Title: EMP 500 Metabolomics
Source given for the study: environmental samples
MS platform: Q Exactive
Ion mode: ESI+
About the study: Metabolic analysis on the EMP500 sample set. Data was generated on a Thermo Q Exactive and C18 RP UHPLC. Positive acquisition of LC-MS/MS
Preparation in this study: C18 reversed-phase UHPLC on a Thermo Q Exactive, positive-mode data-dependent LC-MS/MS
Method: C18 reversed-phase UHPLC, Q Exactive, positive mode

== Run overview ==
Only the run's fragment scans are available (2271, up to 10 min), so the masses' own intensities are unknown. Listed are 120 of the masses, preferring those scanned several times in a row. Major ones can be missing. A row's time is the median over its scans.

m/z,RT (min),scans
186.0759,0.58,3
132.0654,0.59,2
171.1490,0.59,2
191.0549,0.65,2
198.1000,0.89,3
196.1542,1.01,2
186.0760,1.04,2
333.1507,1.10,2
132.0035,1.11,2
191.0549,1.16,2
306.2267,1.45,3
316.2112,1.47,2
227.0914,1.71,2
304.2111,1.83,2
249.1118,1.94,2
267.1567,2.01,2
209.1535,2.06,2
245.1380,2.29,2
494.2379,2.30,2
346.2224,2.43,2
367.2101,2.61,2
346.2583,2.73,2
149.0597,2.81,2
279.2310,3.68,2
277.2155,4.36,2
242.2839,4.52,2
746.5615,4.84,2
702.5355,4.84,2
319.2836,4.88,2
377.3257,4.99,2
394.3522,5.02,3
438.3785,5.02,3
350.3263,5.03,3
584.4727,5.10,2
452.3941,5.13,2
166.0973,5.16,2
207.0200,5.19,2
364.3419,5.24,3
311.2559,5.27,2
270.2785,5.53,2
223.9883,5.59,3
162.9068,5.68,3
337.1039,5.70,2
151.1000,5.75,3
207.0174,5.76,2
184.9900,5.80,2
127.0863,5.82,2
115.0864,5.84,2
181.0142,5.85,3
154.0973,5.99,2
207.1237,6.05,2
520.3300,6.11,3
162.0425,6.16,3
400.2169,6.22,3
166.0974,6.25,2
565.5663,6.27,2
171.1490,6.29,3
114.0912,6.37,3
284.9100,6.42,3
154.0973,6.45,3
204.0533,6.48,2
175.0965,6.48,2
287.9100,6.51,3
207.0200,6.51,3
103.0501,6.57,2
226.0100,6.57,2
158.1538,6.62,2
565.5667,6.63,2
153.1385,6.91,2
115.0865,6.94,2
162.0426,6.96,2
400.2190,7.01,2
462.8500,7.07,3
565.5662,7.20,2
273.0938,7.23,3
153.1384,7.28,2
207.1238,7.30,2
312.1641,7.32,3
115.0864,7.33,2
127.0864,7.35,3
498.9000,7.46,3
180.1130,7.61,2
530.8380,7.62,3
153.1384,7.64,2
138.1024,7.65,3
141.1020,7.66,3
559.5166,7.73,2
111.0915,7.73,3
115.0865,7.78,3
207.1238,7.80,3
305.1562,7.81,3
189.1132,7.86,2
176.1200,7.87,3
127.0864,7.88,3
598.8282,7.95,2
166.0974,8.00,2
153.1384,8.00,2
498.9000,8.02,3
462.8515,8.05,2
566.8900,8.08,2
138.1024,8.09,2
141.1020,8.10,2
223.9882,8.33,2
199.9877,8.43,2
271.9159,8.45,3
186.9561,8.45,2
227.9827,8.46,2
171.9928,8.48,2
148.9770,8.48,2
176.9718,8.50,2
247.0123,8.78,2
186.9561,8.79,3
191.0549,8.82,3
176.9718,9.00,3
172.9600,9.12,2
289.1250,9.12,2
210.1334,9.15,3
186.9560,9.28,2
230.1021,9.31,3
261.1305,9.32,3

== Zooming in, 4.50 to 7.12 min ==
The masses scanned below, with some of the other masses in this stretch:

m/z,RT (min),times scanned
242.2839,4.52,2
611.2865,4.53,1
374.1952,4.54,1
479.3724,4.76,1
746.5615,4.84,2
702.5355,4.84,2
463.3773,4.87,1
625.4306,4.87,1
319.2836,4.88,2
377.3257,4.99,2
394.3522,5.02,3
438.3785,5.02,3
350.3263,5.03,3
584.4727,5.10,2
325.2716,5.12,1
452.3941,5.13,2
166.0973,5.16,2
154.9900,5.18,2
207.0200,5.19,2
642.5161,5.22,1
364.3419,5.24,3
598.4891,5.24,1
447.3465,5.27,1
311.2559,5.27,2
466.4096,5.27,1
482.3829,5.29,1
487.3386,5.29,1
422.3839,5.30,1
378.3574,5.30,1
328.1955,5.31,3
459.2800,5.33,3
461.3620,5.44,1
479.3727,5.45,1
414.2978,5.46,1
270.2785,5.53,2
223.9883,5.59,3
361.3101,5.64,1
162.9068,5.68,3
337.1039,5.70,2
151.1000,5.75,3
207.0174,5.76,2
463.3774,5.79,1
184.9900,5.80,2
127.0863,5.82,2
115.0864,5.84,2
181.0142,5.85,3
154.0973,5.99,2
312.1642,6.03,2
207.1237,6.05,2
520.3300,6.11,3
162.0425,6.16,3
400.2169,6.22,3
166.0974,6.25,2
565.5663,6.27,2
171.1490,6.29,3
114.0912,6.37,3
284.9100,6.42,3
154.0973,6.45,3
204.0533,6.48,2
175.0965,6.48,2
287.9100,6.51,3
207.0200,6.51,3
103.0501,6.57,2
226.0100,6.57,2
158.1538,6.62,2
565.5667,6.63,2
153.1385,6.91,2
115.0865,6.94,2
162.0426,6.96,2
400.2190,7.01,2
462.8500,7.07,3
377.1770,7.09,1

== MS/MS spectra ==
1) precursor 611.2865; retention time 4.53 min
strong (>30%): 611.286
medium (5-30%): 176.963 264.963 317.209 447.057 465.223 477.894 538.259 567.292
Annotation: The ion is C35H39N4O6+. A better scan would help confirm this.

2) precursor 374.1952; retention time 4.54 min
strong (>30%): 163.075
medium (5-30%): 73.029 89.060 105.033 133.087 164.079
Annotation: Ion C21H28NO5+, likely [M+NH4]+ of C21H24O5; structure open. Likely class: Benzene and substituted derivatives.
Chance of each structure for C21H24O5 [M+NH4]+:
- CC(COC(C)C(C)OC(=O)c1ccccc1)OC(=O)c1ccccc1 (in silico): 0.16
- other: 0.84
Peaks:
- 73.029 = C3H5O2+
- 105.033 = C7H5O+
- 163.075 = C10H11O2+

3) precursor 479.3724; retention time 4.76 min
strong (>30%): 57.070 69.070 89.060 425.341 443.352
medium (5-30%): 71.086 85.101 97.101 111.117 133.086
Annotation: Ion C29H51O5+, likely [M+H]+ of C29H50O5; structure open.
Peaks:
- 57.070 = C4H9+
- 69.070 = C5H9+
- 71.086 = C5H11+
- 85.101 = C6H13+
- 97.101 = C7H13+
- 111.117 = C8H15+
- 425.341 = C29H45O2+ (loss of 3 H2O)
- 443.352 = C29H47O3+ (loss of 2 H2O)

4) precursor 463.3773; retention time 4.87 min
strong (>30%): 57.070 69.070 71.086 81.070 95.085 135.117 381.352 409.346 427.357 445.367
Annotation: Ion C29H51O4+, likely [M+H]+ of C29H50O4; structure open.
Chance of each structure for C29H50O4 [M+H]+:
- CCC(CCC(C)C1CCC2C3COC(=O)C4CC(O)C(O)CC4(C)C3CCC12C)C(C)C: 0.21
- CCC(CCC(C)C1CCC2C3CC(=O)OC4(O)CC(O)CCC4(C)C3CCC12C)C(C)C (in silico): 0.05
- CCC(CCC(C)C1CCC2C(CC(=O)O)C(C3(C)CCC(O)CC3=O)CCC12C)C(C)C (in silico): 0.03
- other: 0.71
Peaks:
- 57.070 = C4H9+
- 69.070 = C5H9+
- 71.086 = C5H11+
- 81.070 = C6H9+
- 95.085 = C7H11+
- 135.117 = C10H15+
- 381.352 = C28H45+
- 409.346 = C29H45O+ (loss of 3 H2O)
- 427.357 = C29H47O2+ (loss of 2 H2O)
- 445.367 = C29H49O3+ (loss of H2O)

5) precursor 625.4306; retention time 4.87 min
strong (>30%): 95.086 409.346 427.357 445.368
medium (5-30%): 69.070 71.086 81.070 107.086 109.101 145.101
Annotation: Ion C35H61O9+, likely [M+H]+ of C35H60O9; structure open.
Peaks:
- 69.070 = C5H9+
- 71.086 = C5H11+
- 81.070 = C6H9+
- 95.086 = C7H11+
- 107.086 = C8H11+
- 109.101 = C8H13+
- 145.101 = C11H13+
- 427.357 = C29H47O2+
- 445.368 = C29H49O3+

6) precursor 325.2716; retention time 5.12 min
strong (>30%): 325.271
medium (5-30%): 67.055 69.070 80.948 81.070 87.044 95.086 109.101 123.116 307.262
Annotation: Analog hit: FA 18:2;O | [M+H]+ | delta +28.0313 | +C2H4. Likely C20H36O3, observed as [M+H]+. Treat the relationship as a lead only.
Peaks:
- 67.055 = C5H7+
- 69.070 = C5H9+
- 81.070 = C6H9+
- 95.086 = C7H11+
- 109.101 = C8H13+
- 123.116 = C9H15+
- 307.262 = C20H35O2+ (loss of H2O)
- 325.271 = C20H37O3+ (precursor)

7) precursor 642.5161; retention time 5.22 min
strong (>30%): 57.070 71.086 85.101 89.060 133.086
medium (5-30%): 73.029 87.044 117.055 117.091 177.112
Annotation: Ion C33H72NO10+, likely [M+NH4]+ of C33H68O10; structure open. Likely class: Organooxygen compounds.
Peaks:
- 57.070 = C4H9+
- 71.086 = C5H11+
- 73.029 = C3H5O2+
- 85.101 = C6H13+
- 87.044 = C4H7O2+
- 89.060 = C4H9O2+
- 117.055 = C5H9O3+
- 117.091 = C6H13O2+
- 133.086 = C6H13O3+
- 177.112 = C8H17O4+

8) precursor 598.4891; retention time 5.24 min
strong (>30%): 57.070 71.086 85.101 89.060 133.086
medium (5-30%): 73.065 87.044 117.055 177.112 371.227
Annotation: [M+NH4]+ of C31H64O9; a weak lead is CCCCCCCCCCCCCCCOCCOCCOCCOCCOCCOCCOCCOCCO or something close to it. Likely class: Organooxygen compounds.
Peaks:
- 57.070 = C4H9+
- 71.086 = C5H11+
- 73.065 = C4H9O+
- 85.101 = C6H13+
- 87.044 = C4H7O2+
- 117.055 = C5H9O3+
- 371.227 = C16H35O9+

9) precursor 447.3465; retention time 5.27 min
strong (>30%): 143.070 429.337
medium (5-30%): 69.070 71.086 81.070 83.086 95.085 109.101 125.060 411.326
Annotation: The ion is C28H47O4+.
Peaks:
- 69.070 = C5H9+
- 71.086 = C5H11+
- 81.070 = C6H9+
- 83.086 = C6H11+
- 95.085 = C7H11+
- 109.101 = C8H13+
- 125.060 = C7H9O2+
- 143.070 = C7H11O3+
- 411.326 = C28H43O2+ (loss of 2 H2O)
- 429.337 = C28H45O3+ (loss of H2O)

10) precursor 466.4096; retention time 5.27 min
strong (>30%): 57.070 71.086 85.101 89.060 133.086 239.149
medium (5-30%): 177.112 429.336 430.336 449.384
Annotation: [M+NH4]+ of C25H52O6; a weak lead is CCCCCCCCCCCCCCCOCCOCCOCCOCCOCCO or something close to it. Likely class: Organooxygen compounds.
Peaks:
- 57.070 = C4H9+
- 71.086 = C5H11+
- 85.101 = C6H13+
- 239.149 = C10H23O6+
- 449.384 = C25H53O6+ (loss of NH3)

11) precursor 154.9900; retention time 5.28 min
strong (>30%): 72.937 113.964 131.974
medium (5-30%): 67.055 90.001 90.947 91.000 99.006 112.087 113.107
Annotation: Likely iron adduct ion: FeC4H7N2O+.

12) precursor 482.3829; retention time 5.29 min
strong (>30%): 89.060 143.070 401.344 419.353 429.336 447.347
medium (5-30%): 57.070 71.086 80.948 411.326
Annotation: Best ion formula, uncertain: C28H52NO5+.
Peaks:
- 57.070 = C4H9+
- 71.086 = C5H11+
- 143.070 = C7H11O3+
- 411.326 = C28H43O2+
- 419.353 = C27H47O3+ (loss of CH5NO2)
- 429.336 = C28H45O3+ (loss of 2 H2O + NH3)
- 447.347 = C28H47O4+ (loss of H2O + NH3)

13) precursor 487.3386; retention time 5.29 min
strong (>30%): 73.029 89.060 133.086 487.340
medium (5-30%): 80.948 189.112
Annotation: Comes out with scan 10, and the two masses fit one molecule, C25H52O6, as [M+NH4]+ there and [M+K]+ here. Going by this scan only: Best ion formula, uncertain: C30H47O5+. A better scan would help confirm this.
Peaks:
- 73.029 = C3H5O2+
- 189.112 = C9H17O4+
- 487.340 = C30H47O5+ (precursor)

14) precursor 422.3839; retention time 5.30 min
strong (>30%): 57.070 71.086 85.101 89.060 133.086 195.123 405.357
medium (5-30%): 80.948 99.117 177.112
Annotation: [M+NH4]+ of C23H48O5; probably 2-[2-[2-(2-pentadecoxyethoxy)ethoxy]ethoxy]ethanol, CCCCCCCCCCCCCCCOCCOCCOCCOCCO or a near isomer. Likely class: Organooxygen compounds.
Peaks:
- 57.070 = C4H9+
- 71.086 = C5H11+
- 85.101 = C6H13+
- 99.117 = C7H15+
- 195.123 = C8H19O5+
- 405.357 = C23H49O5+ (loss of NH3)

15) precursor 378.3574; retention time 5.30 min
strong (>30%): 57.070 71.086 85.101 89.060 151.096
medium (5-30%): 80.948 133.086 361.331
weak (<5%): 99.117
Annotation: [M+NH4]+ of C21H44O4; a weak lead is 2-[2-(2-pentadecoxyethoxy)ethoxy]ethanol, CCCCCCCCCCCCCCCOCCOCCOCCO or something close to it. Likely class: Organooxygen compounds.
Chance of each structure for C21H44O4 [M+NH4]+:
- 2-[2-(2-pentadecoxyethoxy)ethoxy]ethanol, CCCCCCCCCCCCCCCOCCOCCOCCO: 0.29
- other: 0.71
Peaks:
- 57.070 = C4H9+
- 71.086 = C5H11+
- 85.101 = C6H13+
- 99.117 = C7H15+
- 151.096 = C6H15O4+
- 361.331 = C21H45O4+ (loss of NH3)

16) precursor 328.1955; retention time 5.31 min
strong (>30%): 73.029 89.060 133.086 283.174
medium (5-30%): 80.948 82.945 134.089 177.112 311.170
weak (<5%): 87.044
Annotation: Likely O=COCCOCCOCCOCCOCCOCCO (C13H26O8, [M+NH4]+). Likely class: Carboxylic acids and derivatives.
Chance of each structure for C13H26O8 [M+NH4]+:
- O=COCCOCCOCCOCCOCCOCCO: 0.75
- other: 0.25
Peaks:
- 73.029 = C3H5O2+
- 87.044 = C4H7O2+
- 89.060 = C4H9O2+ (piece *CCOCCO)
- 133.086 = C6H13O3+ (piece *CCOCCOCCO)
- 177.112 = C8H17O4+ (piece *CCOCCOCCOCCO)
- 283.174 = C12H27O7+ (loss of CH3NO)
- 311.170 = C13H27O8+ (loss of NH3)

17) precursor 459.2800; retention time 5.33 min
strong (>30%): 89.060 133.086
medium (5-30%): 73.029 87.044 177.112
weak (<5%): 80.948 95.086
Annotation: [M+H]+ of C20H42O11; best candidate, uncertain: decaethylene glycol, OCCOCCOCCOCCOCCOCCOCCOCCOCCOCCO. Likely class: Organooxygen compounds.
Chance of each structure for C20H42O11 [M+H]+:
- decaethylene glycol, OCCOCCOCCOCCOCCOCCOCCOCCOCCOCCO: 0.66
- other: 0.34
Peaks:
- 73.029 = C3H5O2+
- 87.044 = C4H7O2+
- 89.060 = C4H9O2+
- 95.086 = C7H11+
- 133.086 = C6H13O3+
- 177.112 = C8H17O4+

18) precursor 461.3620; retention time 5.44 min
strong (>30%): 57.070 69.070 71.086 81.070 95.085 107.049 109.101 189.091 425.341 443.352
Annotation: The ion is C29H49O4+. Likely class: Steroids and steroid derivatives.
Peaks:
- 57.070 = C4H9+
- 69.070 = C5H9+
- 71.086 = C5H11+
- 81.070 = C6H9+
- 95.085 = C7H11+
- 107.049 = C7H7O+
- 109.101 = C8H13+
- 189.091 = C12H13O2+
- 425.341 = C29H45O2+ (loss of 2 H2O)
- 443.352 = C29H47O3+ (loss of H2O)

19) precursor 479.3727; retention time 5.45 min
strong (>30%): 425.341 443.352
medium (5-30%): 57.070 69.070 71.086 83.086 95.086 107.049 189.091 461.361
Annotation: Ion C29H51O5+, likely [M+H]+ of C29H50O5; structure open.
Peaks:
- 57.070 = C4H9+
- 69.070 = C5H9+
- 71.086 = C5H11+
- 83.086 = C6H11+
- 95.086 = C7H11+
- 107.049 = C7H7O+
- 189.091 = C12H13O2+
- 425.341 = C29H45O2+ (loss of 3 H2O)
- 443.352 = C29H47O3+ (loss of 2 H2O)
- 461.361 = C29H49O4+ (loss of H2O)

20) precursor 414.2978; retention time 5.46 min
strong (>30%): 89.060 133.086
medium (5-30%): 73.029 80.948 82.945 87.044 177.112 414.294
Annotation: Formula candidates: C19H45NO6P+, score 0.65. If C19H45NO6P+: peaks explained: 133.086 C6H13O3+, 89.060 C4H9O2+, 87.044 C4H7O2+, 73.029 C3H5O2+.

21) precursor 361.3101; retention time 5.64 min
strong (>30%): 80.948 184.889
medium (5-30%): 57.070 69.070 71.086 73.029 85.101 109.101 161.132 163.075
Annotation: The ion is C24H41O2+. A better scan would help confirm this. Some main peaks are unassigned, so the spectrum may be mixed.

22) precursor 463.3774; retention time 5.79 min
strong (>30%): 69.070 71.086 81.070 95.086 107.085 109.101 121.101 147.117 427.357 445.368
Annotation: Ion C29H51O4+, likely [M+H]+ of C29H50O4; structure open.
Chance of each structure for C29H50O4 [M+H]+:
- CCC(CCC(C)C1CCC2C3COC(=O)C4CC(O)C(O)CC4(C)C3CCC12C)C(C)C: 0.33
- 5alpha,6beta-dihydroxycholestan-3beta-yl acetate, CC(=O)OC1CCC2(C)C3CCC4(C)C(C(C)CCCC(C)C)CCC4C3CC(O)C2(O)C1: 0.10
- CC(=O)C12OC(C)(CCCC(C)CCCC(C)CCCC(C)C)CCC1(O)C(=O)C(C)=C2C: 0.05
- CC(=O)OC1CC2C3CCC(C(C)CCCC(C)C)C3(C)CCC2C2(C)CCC(O)CC12O: 0.05
- other: 0.47
Peaks:
- 69.070 = C5H9+
- 71.086 = C5H11+
- 81.070 = C6H9+
- 95.086 = C7H11+
- 107.085 = C8H11+
- 109.101 = C8H13+
- 121.101 = C9H13+
- 147.117 = C11H15+
- 427.357 = C29H47O2+ (loss of 2 H2O)
- 445.368 = C29H49O3+ (loss of H2O)

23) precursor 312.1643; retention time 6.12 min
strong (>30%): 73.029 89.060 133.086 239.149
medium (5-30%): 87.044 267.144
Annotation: The ion is C12H26NO8+. Likely class: Carboxylic acids and derivatives.
Peaks:
- 73.029 = C3H5O2+
- 87.044 = C4H7O2+
- 89.060 = C4H9O2+
- 133.086 = C6H13O3+
- 239.149 = C10H23O6+ (loss of C2H3NO2)
- 267.144 = C11H23O7+ (loss of CH3NO)

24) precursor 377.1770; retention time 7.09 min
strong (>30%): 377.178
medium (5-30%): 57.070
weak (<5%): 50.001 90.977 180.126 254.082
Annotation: Ion C15H30NaO9+, likely [M+Na]+ of C15H30O9; structure open. Likely class: Carboxylic acids and derivatives. This ion alone may not settle the call.
Peaks:
- 57.070 = C4H9+
- 377.178 = C15H30NaO9+ (precursor)

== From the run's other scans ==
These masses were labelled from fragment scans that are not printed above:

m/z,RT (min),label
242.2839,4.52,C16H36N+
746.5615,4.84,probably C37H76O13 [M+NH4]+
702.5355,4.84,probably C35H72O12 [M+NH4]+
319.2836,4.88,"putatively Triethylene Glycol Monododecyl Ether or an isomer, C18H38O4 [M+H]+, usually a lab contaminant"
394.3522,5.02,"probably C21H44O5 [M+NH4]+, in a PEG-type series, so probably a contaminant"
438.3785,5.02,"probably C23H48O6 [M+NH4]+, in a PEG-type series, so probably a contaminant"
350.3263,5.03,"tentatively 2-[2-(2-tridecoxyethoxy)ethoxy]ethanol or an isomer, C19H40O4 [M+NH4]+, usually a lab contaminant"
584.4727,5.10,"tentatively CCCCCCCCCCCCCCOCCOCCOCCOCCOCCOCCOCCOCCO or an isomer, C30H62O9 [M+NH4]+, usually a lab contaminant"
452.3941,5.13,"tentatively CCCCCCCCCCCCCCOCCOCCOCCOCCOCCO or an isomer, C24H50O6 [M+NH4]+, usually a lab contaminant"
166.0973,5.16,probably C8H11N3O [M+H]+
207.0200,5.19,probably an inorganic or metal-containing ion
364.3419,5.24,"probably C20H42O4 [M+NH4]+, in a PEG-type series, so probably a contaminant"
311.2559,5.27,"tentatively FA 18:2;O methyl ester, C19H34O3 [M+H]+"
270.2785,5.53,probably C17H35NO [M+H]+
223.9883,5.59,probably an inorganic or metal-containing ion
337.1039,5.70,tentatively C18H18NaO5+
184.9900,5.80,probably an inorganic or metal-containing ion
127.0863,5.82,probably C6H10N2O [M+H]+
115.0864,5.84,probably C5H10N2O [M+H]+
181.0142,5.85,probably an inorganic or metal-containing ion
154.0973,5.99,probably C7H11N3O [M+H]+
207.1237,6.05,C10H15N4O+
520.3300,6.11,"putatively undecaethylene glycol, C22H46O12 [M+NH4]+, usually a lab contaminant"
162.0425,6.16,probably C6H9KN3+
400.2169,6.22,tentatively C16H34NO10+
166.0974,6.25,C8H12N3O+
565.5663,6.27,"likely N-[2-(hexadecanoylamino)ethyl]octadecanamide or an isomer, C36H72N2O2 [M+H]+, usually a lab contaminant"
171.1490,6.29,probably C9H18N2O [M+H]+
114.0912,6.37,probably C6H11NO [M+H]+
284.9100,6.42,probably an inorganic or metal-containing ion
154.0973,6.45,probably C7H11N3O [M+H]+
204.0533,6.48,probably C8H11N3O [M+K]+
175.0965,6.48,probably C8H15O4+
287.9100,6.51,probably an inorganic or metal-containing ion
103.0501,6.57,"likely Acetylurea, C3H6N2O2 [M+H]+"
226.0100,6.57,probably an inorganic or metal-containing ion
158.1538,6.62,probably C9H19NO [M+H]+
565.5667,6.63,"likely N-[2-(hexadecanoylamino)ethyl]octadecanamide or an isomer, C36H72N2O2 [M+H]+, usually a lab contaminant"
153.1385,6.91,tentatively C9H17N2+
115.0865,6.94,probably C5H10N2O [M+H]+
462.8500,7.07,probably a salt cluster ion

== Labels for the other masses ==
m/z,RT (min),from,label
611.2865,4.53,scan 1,probably C35H39N4O6+
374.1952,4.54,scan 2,probably C21H24O5 [M+NH4]+
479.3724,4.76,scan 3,probably C29H50O5 [M+H]+
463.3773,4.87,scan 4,probably C29H50O4 [M+H]+
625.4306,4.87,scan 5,probably C35H60O9 [M+H]+
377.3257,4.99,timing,"probably [M+H]+ of the molecule that gives 394.3522 (C21H44O5), in a PEG-type series, so probably a contaminant"
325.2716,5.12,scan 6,probably C20H36O3 [M+H]+
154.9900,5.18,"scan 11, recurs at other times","probably an iron adduct ion (perhaps background, or a peak's tail)"
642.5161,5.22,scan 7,"probably C33H68O10 [M+NH4]+, in a PEG-type series, so probably a contaminant"
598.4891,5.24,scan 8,"tentatively CCCCCCCCCCCCCCCOCCOCCOCCOCCOCCOCCOCCOCCO or an isomer, C31H64O9 [M+NH4]+, usually a lab contaminant"
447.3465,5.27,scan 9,C28H47O4+
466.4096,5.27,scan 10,"tentatively CCCCCCCCCCCCCCCOCCOCCOCCOCCOCCO or an isomer, C25H52O6 [M+NH4]+, usually a lab contaminant"
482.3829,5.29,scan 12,tentatively C28H52NO5+
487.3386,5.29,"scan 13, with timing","tentatively C30H47O5+, though it may just be [M+K]+ of the molecule that gives 466.4096 (tentatively CCCCCCCCCCCCCCCOCCOCCOCCOCCOCCO or an isomer), usually a lab contaminant"
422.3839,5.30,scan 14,"likely 2-[2-[2-(2-pentadecoxyethoxy)ethoxy]ethoxy]ethanol or an isomer, C23H48O5 [M+NH4]+, usually a lab contaminant"
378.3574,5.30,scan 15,"tentatively 2-[2-(2-pentadecoxyethoxy)ethoxy]ethanol or an isomer, C21H44O4 [M+NH4]+, usually a lab contaminant"
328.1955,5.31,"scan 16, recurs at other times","likely O=COCCOCCOCCOCCOCCOCCO, C13H26O8 [M+NH4]+, usually a lab contaminant (perhaps background, or a peak's tail)"
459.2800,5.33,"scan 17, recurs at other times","tentatively decaethylene glycol, C20H42O11 [M+H]+, usually a lab contaminant (perhaps background, or a peak's tail)"
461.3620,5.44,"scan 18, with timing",probably [M+H-H2O]+ of the molecule that gives 479.3727 (C29H50O5)
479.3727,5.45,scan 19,probably C29H50O5 [M+H]+
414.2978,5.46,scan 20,not assigned
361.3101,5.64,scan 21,probably C24H41O2+ (the spectrum may be mixed)
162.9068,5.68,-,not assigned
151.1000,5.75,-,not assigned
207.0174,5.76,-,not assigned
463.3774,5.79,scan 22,probably C29H50O4 [M+H]+
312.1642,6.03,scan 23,C12H26NO8+
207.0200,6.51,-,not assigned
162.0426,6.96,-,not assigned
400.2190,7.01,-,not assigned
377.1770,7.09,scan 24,probably C15H30O9 [M+Na]+

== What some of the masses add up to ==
- At 5.02 min, 2 masses probably come from one molecule, C21H44O5, in a PEG-type series, so probably a contaminant: 394.3522 [M+NH4]+ and 377.3257 [M+H]+.
- At 5.45 min, 2 masses probably come from one molecule, C29H50O5: 479.3727 [M+H]+ and 461.3620 [M+H-H2O]+.